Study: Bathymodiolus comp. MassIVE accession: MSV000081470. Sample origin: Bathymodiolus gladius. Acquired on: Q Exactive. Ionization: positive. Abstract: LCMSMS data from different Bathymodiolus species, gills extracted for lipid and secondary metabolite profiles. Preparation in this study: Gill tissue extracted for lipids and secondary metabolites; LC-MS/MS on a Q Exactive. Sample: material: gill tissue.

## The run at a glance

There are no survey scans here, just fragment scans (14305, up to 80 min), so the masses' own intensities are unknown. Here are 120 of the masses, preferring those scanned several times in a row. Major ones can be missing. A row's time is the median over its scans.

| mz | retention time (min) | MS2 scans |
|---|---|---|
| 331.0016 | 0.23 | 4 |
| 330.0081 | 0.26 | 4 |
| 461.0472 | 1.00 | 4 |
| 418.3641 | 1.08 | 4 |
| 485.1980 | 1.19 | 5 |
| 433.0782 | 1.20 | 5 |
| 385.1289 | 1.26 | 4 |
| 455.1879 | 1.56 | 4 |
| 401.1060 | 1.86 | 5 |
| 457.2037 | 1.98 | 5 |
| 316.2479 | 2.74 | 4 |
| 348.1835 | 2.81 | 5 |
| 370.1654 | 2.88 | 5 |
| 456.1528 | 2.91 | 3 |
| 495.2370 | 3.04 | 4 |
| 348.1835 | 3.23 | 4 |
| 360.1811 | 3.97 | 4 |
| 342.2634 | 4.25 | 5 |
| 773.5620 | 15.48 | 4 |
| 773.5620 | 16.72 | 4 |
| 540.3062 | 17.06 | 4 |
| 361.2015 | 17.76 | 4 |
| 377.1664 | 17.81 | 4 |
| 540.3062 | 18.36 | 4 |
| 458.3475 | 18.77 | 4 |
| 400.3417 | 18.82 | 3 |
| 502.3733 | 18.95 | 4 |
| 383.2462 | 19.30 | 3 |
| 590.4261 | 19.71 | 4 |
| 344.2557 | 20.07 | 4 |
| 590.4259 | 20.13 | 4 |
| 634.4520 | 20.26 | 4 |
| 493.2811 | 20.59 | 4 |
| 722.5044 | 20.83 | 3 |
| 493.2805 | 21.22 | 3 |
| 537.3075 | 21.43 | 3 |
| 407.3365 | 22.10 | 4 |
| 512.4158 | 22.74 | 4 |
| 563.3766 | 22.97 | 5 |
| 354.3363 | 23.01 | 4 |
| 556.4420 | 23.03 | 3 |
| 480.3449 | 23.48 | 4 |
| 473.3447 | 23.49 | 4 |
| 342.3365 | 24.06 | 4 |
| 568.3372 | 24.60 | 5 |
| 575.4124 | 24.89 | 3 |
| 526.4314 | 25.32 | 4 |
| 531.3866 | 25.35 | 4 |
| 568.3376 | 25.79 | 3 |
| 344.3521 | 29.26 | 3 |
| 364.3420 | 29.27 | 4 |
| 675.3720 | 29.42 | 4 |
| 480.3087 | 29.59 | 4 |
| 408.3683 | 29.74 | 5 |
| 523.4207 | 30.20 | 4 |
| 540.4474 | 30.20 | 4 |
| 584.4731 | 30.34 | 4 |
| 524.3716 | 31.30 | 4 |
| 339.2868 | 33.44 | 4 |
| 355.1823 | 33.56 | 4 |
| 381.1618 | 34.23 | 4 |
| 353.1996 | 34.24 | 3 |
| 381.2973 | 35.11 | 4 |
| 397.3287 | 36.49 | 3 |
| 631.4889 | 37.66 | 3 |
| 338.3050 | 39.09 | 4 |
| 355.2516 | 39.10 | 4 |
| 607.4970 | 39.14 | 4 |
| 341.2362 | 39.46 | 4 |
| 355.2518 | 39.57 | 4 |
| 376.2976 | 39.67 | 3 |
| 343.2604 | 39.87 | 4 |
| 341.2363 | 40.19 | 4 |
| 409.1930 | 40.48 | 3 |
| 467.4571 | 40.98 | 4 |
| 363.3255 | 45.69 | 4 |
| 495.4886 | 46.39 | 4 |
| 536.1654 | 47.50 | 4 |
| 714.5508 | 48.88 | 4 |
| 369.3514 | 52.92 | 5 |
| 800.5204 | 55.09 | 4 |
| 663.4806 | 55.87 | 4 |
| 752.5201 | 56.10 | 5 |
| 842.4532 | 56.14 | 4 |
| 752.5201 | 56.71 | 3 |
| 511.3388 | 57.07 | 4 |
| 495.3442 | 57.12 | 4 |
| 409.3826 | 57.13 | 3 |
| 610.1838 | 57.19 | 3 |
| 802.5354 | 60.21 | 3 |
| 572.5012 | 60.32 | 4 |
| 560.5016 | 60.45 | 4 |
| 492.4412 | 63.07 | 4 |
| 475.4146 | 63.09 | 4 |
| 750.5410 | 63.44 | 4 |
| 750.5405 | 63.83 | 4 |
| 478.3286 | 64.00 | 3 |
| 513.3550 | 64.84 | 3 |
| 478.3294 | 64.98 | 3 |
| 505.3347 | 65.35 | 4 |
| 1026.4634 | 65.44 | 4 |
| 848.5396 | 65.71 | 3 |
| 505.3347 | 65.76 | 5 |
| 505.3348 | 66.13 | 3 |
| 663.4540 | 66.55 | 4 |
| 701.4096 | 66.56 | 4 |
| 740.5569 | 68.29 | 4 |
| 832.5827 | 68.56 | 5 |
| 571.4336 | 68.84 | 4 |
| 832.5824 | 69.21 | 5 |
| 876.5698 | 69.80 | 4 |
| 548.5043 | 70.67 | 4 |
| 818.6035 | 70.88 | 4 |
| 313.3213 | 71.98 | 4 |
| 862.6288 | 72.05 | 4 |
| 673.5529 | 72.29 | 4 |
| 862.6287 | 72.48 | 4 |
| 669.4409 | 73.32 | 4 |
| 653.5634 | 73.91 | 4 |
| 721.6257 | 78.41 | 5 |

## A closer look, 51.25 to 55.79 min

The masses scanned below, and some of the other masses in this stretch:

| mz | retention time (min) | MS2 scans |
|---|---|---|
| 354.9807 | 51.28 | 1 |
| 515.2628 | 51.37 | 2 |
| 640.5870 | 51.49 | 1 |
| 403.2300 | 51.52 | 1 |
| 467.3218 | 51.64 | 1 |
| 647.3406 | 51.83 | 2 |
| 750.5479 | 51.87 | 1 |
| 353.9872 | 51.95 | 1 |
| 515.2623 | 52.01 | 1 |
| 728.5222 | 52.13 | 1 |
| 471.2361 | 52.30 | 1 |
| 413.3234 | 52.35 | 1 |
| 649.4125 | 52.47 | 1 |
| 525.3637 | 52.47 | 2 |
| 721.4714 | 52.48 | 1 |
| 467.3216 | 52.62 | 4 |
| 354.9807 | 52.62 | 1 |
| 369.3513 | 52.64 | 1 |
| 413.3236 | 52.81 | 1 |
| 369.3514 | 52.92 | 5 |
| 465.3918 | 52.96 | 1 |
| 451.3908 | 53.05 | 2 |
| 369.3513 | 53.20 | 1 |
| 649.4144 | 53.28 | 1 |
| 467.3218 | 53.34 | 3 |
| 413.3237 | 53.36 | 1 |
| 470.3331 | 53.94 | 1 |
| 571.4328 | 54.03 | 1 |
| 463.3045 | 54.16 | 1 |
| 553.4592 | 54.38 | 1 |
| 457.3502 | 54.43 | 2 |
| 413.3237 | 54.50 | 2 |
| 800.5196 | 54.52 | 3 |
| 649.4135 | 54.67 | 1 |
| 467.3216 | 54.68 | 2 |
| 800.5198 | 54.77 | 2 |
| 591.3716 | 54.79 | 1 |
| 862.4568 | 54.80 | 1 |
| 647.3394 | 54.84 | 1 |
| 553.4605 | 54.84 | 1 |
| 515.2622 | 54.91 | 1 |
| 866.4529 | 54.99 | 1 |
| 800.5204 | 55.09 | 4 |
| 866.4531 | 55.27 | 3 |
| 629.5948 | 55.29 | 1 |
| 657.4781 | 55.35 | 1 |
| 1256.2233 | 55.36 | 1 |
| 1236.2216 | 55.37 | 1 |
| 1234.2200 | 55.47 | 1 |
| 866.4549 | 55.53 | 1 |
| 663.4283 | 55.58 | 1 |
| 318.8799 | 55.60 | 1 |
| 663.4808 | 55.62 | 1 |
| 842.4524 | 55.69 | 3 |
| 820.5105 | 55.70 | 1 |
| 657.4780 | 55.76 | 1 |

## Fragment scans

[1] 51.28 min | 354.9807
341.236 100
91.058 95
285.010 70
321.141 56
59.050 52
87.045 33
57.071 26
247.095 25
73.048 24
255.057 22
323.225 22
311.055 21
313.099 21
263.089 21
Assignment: Low-mass fragments fit 87.045 C4H7O2+.

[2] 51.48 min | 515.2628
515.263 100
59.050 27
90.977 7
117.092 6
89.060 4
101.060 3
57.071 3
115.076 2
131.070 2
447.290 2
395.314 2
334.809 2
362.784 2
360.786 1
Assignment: Low-mass fragments fit 131.070 C6H11O3+, 117.092 C6H13O2+, 115.076 C6H11O2+, 101.060 C5H9O2+, 89.060 C4H9O2+.

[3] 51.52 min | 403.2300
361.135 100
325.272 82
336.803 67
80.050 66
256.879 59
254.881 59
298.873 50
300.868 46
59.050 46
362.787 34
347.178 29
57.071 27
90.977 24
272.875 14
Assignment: Low-mass fragments fit 80.050 C5H6N+.

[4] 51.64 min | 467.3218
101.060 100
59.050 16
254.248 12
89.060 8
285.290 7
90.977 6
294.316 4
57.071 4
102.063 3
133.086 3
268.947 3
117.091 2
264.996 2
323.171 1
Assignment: C23H47O9+; most likely C23H46O9 as [M+H]+. No structure assigned.
Structure candidates for C23H46O9 [M+H]+, most likely first: CC(=O)OC(C)COC(C)COC(C)COC(C)COC(C)COC(C)COC(C)CO (in silico), p=7% | CC(=O)OCC(C)OCC(C)OCC(C)OCC(C)OCC(C)OCC(C)OCC(C)O (in silico), p=3% | something else, p=90%
Peak assignments: 101.060 = C5H9O2+ | 89.060 = C4H9O2+ | 59.050 = C3H7O+

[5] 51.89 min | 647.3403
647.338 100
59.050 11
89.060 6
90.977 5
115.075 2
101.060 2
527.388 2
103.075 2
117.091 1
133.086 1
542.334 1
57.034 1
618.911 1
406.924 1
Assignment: Low-mass fragments fit 133.086 C6H13O3+, 117.091 C6H13O2+, 115.075 C6H11O2+, 103.075 C5H11O2+, 101.060 C5H9O2+, 89.060 C4H9O2+, 57.034 C3H5O+. Commonly read as 89.060 (polyethylene glycol unit), though other structures fit.

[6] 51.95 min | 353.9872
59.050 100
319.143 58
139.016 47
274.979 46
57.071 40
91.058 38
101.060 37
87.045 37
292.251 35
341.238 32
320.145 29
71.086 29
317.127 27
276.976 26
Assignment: Low-mass fragments fit 101.060 C5H9O2+, 87.045 C4H7O2+, 71.086 C5H11+.

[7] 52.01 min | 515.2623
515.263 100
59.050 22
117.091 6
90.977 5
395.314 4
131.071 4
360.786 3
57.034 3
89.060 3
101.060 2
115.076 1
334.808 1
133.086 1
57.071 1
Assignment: Low-mass fragments fit 133.086 C6H13O3+, 131.071 C6H11O3+, 117.091 C6H13O2+, 115.076 C6H11O2+, 101.060 C5H9O2+, 89.060 C4H9O2+.

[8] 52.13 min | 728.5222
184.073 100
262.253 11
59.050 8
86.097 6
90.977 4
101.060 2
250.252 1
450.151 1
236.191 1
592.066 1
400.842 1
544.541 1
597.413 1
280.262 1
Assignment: phosphatidylcholine; PC 32:3; C40H74NO8P; [M+H]+.
Peak assignments: 262.253 = C18H32N+ | 184.073 = C5H15NO4P+ | 86.097 = C5H12N+ | 59.050 = C3H7O+

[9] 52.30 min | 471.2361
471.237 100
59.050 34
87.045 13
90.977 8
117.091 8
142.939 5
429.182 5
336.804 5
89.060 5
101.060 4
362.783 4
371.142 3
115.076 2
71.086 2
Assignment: Low-mass fragments fit 117.091 C6H13O2+, 115.076 C6H11O2+, 101.060 C5H9O2+, 89.060 C4H9O2+, 87.045 C4H7O2+, 71.086 C5H11+.

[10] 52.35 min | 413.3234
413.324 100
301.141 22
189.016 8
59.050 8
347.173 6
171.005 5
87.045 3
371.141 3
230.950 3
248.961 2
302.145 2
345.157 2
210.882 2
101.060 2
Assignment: Low-mass fragments fit 101.060 C5H9O2+, 87.045 C4H7O2+.

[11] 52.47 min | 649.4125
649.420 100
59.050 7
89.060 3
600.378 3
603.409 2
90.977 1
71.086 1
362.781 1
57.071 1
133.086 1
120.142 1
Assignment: Losses from the precursor: CH2O2 to 603.409. Low-mass fragments fit 133.086 C6H13O3+, 89.060 C4H9O2+. Commonly read as 133.086 (polyethylene glycol unit), 89.060 (polyethylene glycol unit), though other structures fit.

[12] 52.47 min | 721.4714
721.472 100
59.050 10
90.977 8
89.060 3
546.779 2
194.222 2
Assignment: Low-mass fragments fit 89.060 C4H9O2+, 59.050 C3H7O+. Commonly read as 89.060 (polyethylene glycol unit), though other structures fit.

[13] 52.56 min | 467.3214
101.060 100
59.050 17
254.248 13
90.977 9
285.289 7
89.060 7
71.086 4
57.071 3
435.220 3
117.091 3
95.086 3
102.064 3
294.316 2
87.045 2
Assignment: C23H47O9+; most likely C23H46O9 as [M+H]+. No structure assigned.
Structure candidates for C23H46O9 [M+H]+, most likely first: CC(=O)OC(C)COC(C)COC(C)COC(C)COC(C)COC(C)COC(C)CO (in silico), p=7% | CC(=O)OCC(C)OCC(C)OCC(C)OCC(C)OCC(C)OCC(C)OCC(C)O (in silico), p=3% | something else, p=90%
Peak assignments: 101.060 = C5H9O2+ | 89.060 = C4H9O2+ | 59.050 = C3H7O+

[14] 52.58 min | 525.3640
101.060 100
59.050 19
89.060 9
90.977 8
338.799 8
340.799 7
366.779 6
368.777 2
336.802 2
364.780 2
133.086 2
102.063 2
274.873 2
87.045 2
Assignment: Ion formula probably C26H53O10+.
Structure candidates for C26H52O10 [M+H]+, most likely first: CC(=O)OC(C)COC(C)COC(C)COC(C)COC(C)COC(C)COC(C)COC(C)CO (in silico), p=6% | CC(=O)OCCCOCCCOCCCOCCCOCCCOCCCOCCCOCCCO, p=3% | CC(=O)OCC(C)OCC(C)OCC(C)OCC(C)OCC(C)OCC(C)OCC(C)OCC(C)O (in silico), p=3% | something else, p=88%
Peak assignments: 101.060 = C5H9O2+ | 89.060 = C4H9O2+ | 59.050 = C3H7O+

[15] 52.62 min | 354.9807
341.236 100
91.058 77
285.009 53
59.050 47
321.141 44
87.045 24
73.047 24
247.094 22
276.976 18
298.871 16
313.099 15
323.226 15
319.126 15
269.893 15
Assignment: Low-mass fragments fit 87.045 C4H7O2+.

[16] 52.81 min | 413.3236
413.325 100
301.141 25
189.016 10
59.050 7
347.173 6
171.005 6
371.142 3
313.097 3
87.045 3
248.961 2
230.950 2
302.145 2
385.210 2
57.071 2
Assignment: Low-mass fragments fit 87.045 C4H7O2+.

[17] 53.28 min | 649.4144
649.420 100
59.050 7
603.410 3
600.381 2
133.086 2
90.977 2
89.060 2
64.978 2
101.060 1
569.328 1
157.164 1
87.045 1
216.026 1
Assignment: Losses from the precursor: CH2O2 to 603.410. Low-mass fragments fit 133.086 C6H13O3+, 101.060 C5H9O2+, 89.060 C4H9O2+. Commonly read as 133.086 (polyethylene glycol unit), 89.060 (polyethylene glycol unit), though other structures fit.

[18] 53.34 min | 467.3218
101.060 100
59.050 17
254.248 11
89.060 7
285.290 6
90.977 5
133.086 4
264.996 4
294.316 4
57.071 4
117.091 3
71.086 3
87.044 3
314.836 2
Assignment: C23H47O9+; most likely C23H46O9 as [M+H]+. No structure assigned.
Structure candidates for C23H46O9 [M+H]+, most likely first: CC(=O)OC(C)COC(C)COC(C)COC(C)COC(C)COC(C)COC(C)CO (in silico), p=7% | CC(=O)OCC(C)OCC(C)OCC(C)OCC(C)OCC(C)OCC(C)OCC(C)O (in silico), p=3% | something else, p=90%
Peak assignments: 133.086 = C6H13O3+ | 101.060 = C5H9O2+ | 89.060 = C4H9O2+ | 59.050 = C3H7O+

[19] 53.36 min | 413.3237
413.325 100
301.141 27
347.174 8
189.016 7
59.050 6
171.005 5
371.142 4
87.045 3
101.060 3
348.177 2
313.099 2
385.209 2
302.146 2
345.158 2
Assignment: Low-mass fragments fit 101.060 C5H9O2+, 87.045 C4H7O2+.

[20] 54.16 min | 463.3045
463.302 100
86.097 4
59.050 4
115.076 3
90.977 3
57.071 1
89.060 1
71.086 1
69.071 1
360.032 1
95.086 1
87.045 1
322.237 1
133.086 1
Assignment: Low-mass fragments fit 133.086 C6H13O3+, 115.076 C6H11O2+, 95.086 C7H11+, 89.060 C4H9O2+, 86.097 C5H12N+, 71.086 C5H11+. Commonly read as 133.086 (polyethylene glycol unit), 89.060 (polyethylene glycol unit), 86.097 (leucine or isoleucine immonium), though other structures fit.

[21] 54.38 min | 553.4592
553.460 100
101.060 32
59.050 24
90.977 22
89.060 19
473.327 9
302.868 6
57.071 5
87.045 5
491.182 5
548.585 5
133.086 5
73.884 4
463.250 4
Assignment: Low-mass fragments fit 133.086 C6H13O3+, 101.060 C5H9O2+, 89.060 C4H9O2+, 87.045 C4H7O2+. Commonly read as 89.060 (polyethylene glycol unit), though other structures fit.

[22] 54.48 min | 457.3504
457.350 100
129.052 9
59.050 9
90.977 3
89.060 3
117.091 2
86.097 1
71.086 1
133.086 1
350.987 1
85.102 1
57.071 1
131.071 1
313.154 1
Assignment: Low-mass fragments fit 133.086 C6H13O3+, 131.071 C6H11O3+, 117.091 C6H13O2+, 89.060 C4H9O2+, 86.097 C5H12N+, 85.102 C6H13+, 71.086 C5H11+. Commonly read as 89.060 (polyethylene glycol unit), though other structures fit.

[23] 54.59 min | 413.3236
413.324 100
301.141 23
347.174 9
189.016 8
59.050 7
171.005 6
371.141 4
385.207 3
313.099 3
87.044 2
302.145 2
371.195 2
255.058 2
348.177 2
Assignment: Low-mass fragments fit 87.044 C4H7O2+.

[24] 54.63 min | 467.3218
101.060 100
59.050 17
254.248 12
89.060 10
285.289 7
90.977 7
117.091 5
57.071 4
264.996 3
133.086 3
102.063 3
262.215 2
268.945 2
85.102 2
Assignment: C23H47O9+; most likely C23H46O9 as [M+H]+. No structure assigned.
Structure candidates for C23H46O9 [M+H]+, most likely first: CC(=O)OC(C)COC(C)COC(C)COC(C)COC(C)COC(C)COC(C)CO (in silico), p=7% | CC(=O)OCC(C)OCC(C)OCC(C)OCC(C)OCC(C)OCC(C)OCC(C)O (in silico), p=3% | something else, p=90%
Peak assignments: 117.091 = C6H13O2+ | 101.060 = C5H9O2+ | 89.060 = C4H9O2+ | 59.050 = C3H7O+

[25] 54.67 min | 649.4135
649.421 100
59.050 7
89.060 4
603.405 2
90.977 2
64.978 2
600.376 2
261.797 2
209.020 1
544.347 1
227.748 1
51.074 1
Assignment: Low-mass fragments fit 89.060 C4H9O2+, 59.050 C3H7O+. Commonly read as 89.060 (polyethylene glycol unit), though other structures fit.

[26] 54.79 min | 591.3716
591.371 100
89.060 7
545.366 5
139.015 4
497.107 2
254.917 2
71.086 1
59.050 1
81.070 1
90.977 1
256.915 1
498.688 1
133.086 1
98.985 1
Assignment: Low-mass fragments fit 89.060 C4H9O2+, 81.070 C6H9+, 71.086 C5H11+, 59.050 C3H7O+. Commonly read as 89.060 (polyethylene glycol unit), though other structures fit.

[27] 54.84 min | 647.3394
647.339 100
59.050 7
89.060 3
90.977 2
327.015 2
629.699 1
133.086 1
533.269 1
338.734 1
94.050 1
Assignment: Low-mass fragments fit 133.086 C6H13O3+, 89.060 C4H9O2+, 59.050 C3H7O+. Commonly read as 133.086 (polyethylene glycol unit), 89.060 (polyethylene glycol unit), though other structures fit.

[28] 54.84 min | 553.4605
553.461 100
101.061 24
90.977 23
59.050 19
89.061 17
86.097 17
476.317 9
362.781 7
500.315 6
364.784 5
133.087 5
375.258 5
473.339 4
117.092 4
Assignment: Low-mass fragments fit 133.087 C6H13O3+, 86.097 C5H12N+. Commonly read as 133.087 (polyethylene glycol unit), 86.097 (leucine or isoleucine immonium), though other structures fit.

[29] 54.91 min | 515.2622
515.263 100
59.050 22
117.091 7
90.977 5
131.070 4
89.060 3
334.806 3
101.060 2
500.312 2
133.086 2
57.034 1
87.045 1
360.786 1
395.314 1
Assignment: Low-mass fragments fit 133.086 C6H13O3+, 131.070 C6H11O3+, 117.091 C6H13O2+, 101.060 C5H9O2+, 89.060 C4H9O2+, 87.045 C4H7O2+.

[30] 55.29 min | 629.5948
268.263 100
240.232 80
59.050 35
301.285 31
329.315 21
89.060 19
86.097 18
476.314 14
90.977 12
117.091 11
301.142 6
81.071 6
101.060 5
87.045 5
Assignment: Low-mass fragments fit 117.091 C6H13O2+, 101.060 C5H9O2+, 89.060 C4H9O2+, 86.097 C5H12N+, 81.071 C6H9+. Commonly read as 89.060 (polyethylene glycol unit), though other structures fit.

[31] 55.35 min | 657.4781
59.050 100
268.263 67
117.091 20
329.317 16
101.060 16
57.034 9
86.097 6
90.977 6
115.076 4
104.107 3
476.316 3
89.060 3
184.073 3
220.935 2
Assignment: Likely PPG (11), CC(O)COC(C)COC(C)COC(C)COC(C)COC(C)COC(C)COC(C)COC(C)COC(C)COC(C)CO (C33H68O12, [M+H]+). Likely class: Organooxygen compounds.
Structure candidates for C33H68O12 [M+H]+, most likely first: PPG (11), CC(O)COC(C)COC(C)COC(C)COC(C)COC(C)COC(C)COC(C)COC(C)COC(C)COC(C)CO, p=90% | something else, p=10%
Peak assignments: 117.091 = C6H13O2+ | 101.060 = C5H9O2+ | 59.050 = C3H7O+ | 57.034 = C3H5O+

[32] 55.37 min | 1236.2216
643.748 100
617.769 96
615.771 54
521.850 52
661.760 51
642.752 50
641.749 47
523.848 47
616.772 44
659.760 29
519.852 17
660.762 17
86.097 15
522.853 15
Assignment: Low-mass fragments fit 86.097 C5H12N+. Commonly read as 86.097 (leucine or isoleucine immonium), though other structures fit.

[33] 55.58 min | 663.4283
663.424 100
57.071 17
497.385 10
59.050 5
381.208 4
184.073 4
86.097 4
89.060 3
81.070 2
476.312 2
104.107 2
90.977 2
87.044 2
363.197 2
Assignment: Low-mass fragments fit 104.107 C5H14NO+, 89.060 C4H9O2+, 87.044 C4H7O2+, 86.097 C5H12N+, 81.070 C6H9+, 59.050 C3H7O+. Commonly read as 89.060 (polyethylene glycol unit), though other structures fit.

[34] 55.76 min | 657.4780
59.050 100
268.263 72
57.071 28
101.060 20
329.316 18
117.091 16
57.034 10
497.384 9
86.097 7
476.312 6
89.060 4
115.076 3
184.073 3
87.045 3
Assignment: Likely PPG (11), CC(O)COC(C)COC(C)COC(C)COC(C)COC(C)COC(C)COC(C)COC(C)COC(C)COC(C)CO (C33H68O12, [M+H]+). Likely class: Organooxygen compounds.
Structure candidates for C33H68O12 [M+H]+, most likely first: PPG (11), CC(O)COC(C)COC(C)COC(C)COC(C)COC(C)COC(C)COC(C)COC(C)COC(C)COC(C)CO, p=89% | something else, p=11%
Peak assignments: 117.091 = C6H13O2+ | 101.060 = C5H9O2+ | 59.050 = C3H7O+ | 57.071 = C4H9+ | 57.034 = C3H5O+

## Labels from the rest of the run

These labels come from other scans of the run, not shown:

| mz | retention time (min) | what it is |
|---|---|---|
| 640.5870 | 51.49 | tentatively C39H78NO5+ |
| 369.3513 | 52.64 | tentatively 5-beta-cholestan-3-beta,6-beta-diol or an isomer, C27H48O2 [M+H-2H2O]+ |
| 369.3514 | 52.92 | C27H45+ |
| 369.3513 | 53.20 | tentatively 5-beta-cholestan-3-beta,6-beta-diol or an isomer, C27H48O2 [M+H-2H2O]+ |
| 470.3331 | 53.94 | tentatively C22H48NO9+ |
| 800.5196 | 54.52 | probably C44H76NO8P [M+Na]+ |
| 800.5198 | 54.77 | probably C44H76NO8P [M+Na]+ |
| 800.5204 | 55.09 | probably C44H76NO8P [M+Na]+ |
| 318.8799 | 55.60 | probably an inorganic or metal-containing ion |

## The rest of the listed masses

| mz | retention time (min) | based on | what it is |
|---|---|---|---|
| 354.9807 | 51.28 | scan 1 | unknown |
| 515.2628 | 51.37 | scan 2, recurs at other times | unknown (perhaps background, or a peak's tail) |
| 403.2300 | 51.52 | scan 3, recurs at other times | unknown (perhaps background, or a peak's tail) |
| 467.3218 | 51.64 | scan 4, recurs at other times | probably C23H46O9 [M+H]+ (perhaps background, or a peak's tail) |
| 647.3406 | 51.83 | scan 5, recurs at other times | unknown (perhaps background, or a peak's tail) |
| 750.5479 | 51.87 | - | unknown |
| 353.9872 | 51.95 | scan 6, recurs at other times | unknown (perhaps background, or a peak's tail) |
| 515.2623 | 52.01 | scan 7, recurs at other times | unknown (perhaps background, or a peak's tail) |
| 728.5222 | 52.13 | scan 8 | PC 32:3, C40H74NO8P [M+H]+ |
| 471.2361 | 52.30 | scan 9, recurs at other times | unknown (perhaps background, or a peak's tail) |
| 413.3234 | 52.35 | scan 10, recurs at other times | unknown (perhaps background, or a peak's tail) |
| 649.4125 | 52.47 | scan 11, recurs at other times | unknown (perhaps background, or a peak's tail) |
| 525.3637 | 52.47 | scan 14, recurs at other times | tentatively C26H53O10+ (perhaps background, or a peak's tail) |
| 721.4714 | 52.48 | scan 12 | unknown |
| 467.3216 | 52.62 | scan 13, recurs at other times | probably C23H46O9 [M+H]+ (perhaps background, or a peak's tail) |
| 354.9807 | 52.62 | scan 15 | unknown |
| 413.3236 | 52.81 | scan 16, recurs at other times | unknown (perhaps background, or a peak's tail) |
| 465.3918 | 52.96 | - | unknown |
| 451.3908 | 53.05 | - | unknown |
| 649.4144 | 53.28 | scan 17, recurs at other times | unknown (perhaps background, or a peak's tail) |
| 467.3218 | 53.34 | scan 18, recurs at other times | probably C23H46O9 [M+H]+ (perhaps background, or a peak's tail) |
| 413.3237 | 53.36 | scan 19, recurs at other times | unknown (perhaps background, or a peak's tail) |
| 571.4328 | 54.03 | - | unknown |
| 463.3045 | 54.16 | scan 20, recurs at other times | unknown (perhaps background, or a peak's tail) |
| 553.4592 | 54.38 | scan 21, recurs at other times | unknown (perhaps background, or a peak's tail) |
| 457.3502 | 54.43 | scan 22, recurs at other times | unknown (perhaps background, or a peak's tail) |
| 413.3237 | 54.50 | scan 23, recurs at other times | unknown (perhaps background, or a peak's tail) |
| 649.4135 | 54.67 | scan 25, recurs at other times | unknown (perhaps background, or a peak's tail) |
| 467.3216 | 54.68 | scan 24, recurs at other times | probably C23H46O9 [M+H]+ (perhaps background, or a peak's tail) |
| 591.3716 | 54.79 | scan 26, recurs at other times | unknown (perhaps background, or a peak's tail) |
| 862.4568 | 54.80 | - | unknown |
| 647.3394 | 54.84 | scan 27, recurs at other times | unknown (perhaps background, or a peak's tail) |
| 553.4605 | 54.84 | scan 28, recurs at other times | unknown (perhaps background, or a peak's tail) |
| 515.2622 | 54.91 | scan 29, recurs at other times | unknown (perhaps background, or a peak's tail) |
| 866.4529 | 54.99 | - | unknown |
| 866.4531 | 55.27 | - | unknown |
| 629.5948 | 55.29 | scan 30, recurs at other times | unknown (perhaps background, or a peak's tail) |
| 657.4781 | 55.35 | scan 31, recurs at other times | likely PPG (11), C33H68O12 [M+H]+, usually a lab contaminant (perhaps background, or a peak's tail) |
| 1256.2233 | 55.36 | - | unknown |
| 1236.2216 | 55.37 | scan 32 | unknown |
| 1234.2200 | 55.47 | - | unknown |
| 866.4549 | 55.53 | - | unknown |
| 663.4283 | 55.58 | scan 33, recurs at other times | unknown (perhaps background, or a peak's tail) |
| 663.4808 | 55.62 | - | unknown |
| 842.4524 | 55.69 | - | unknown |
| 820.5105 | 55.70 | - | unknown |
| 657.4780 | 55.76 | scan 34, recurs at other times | likely PPG (11), C33H68O12 [M+H]+, usually a lab contaminant (perhaps background, or a peak's tail) |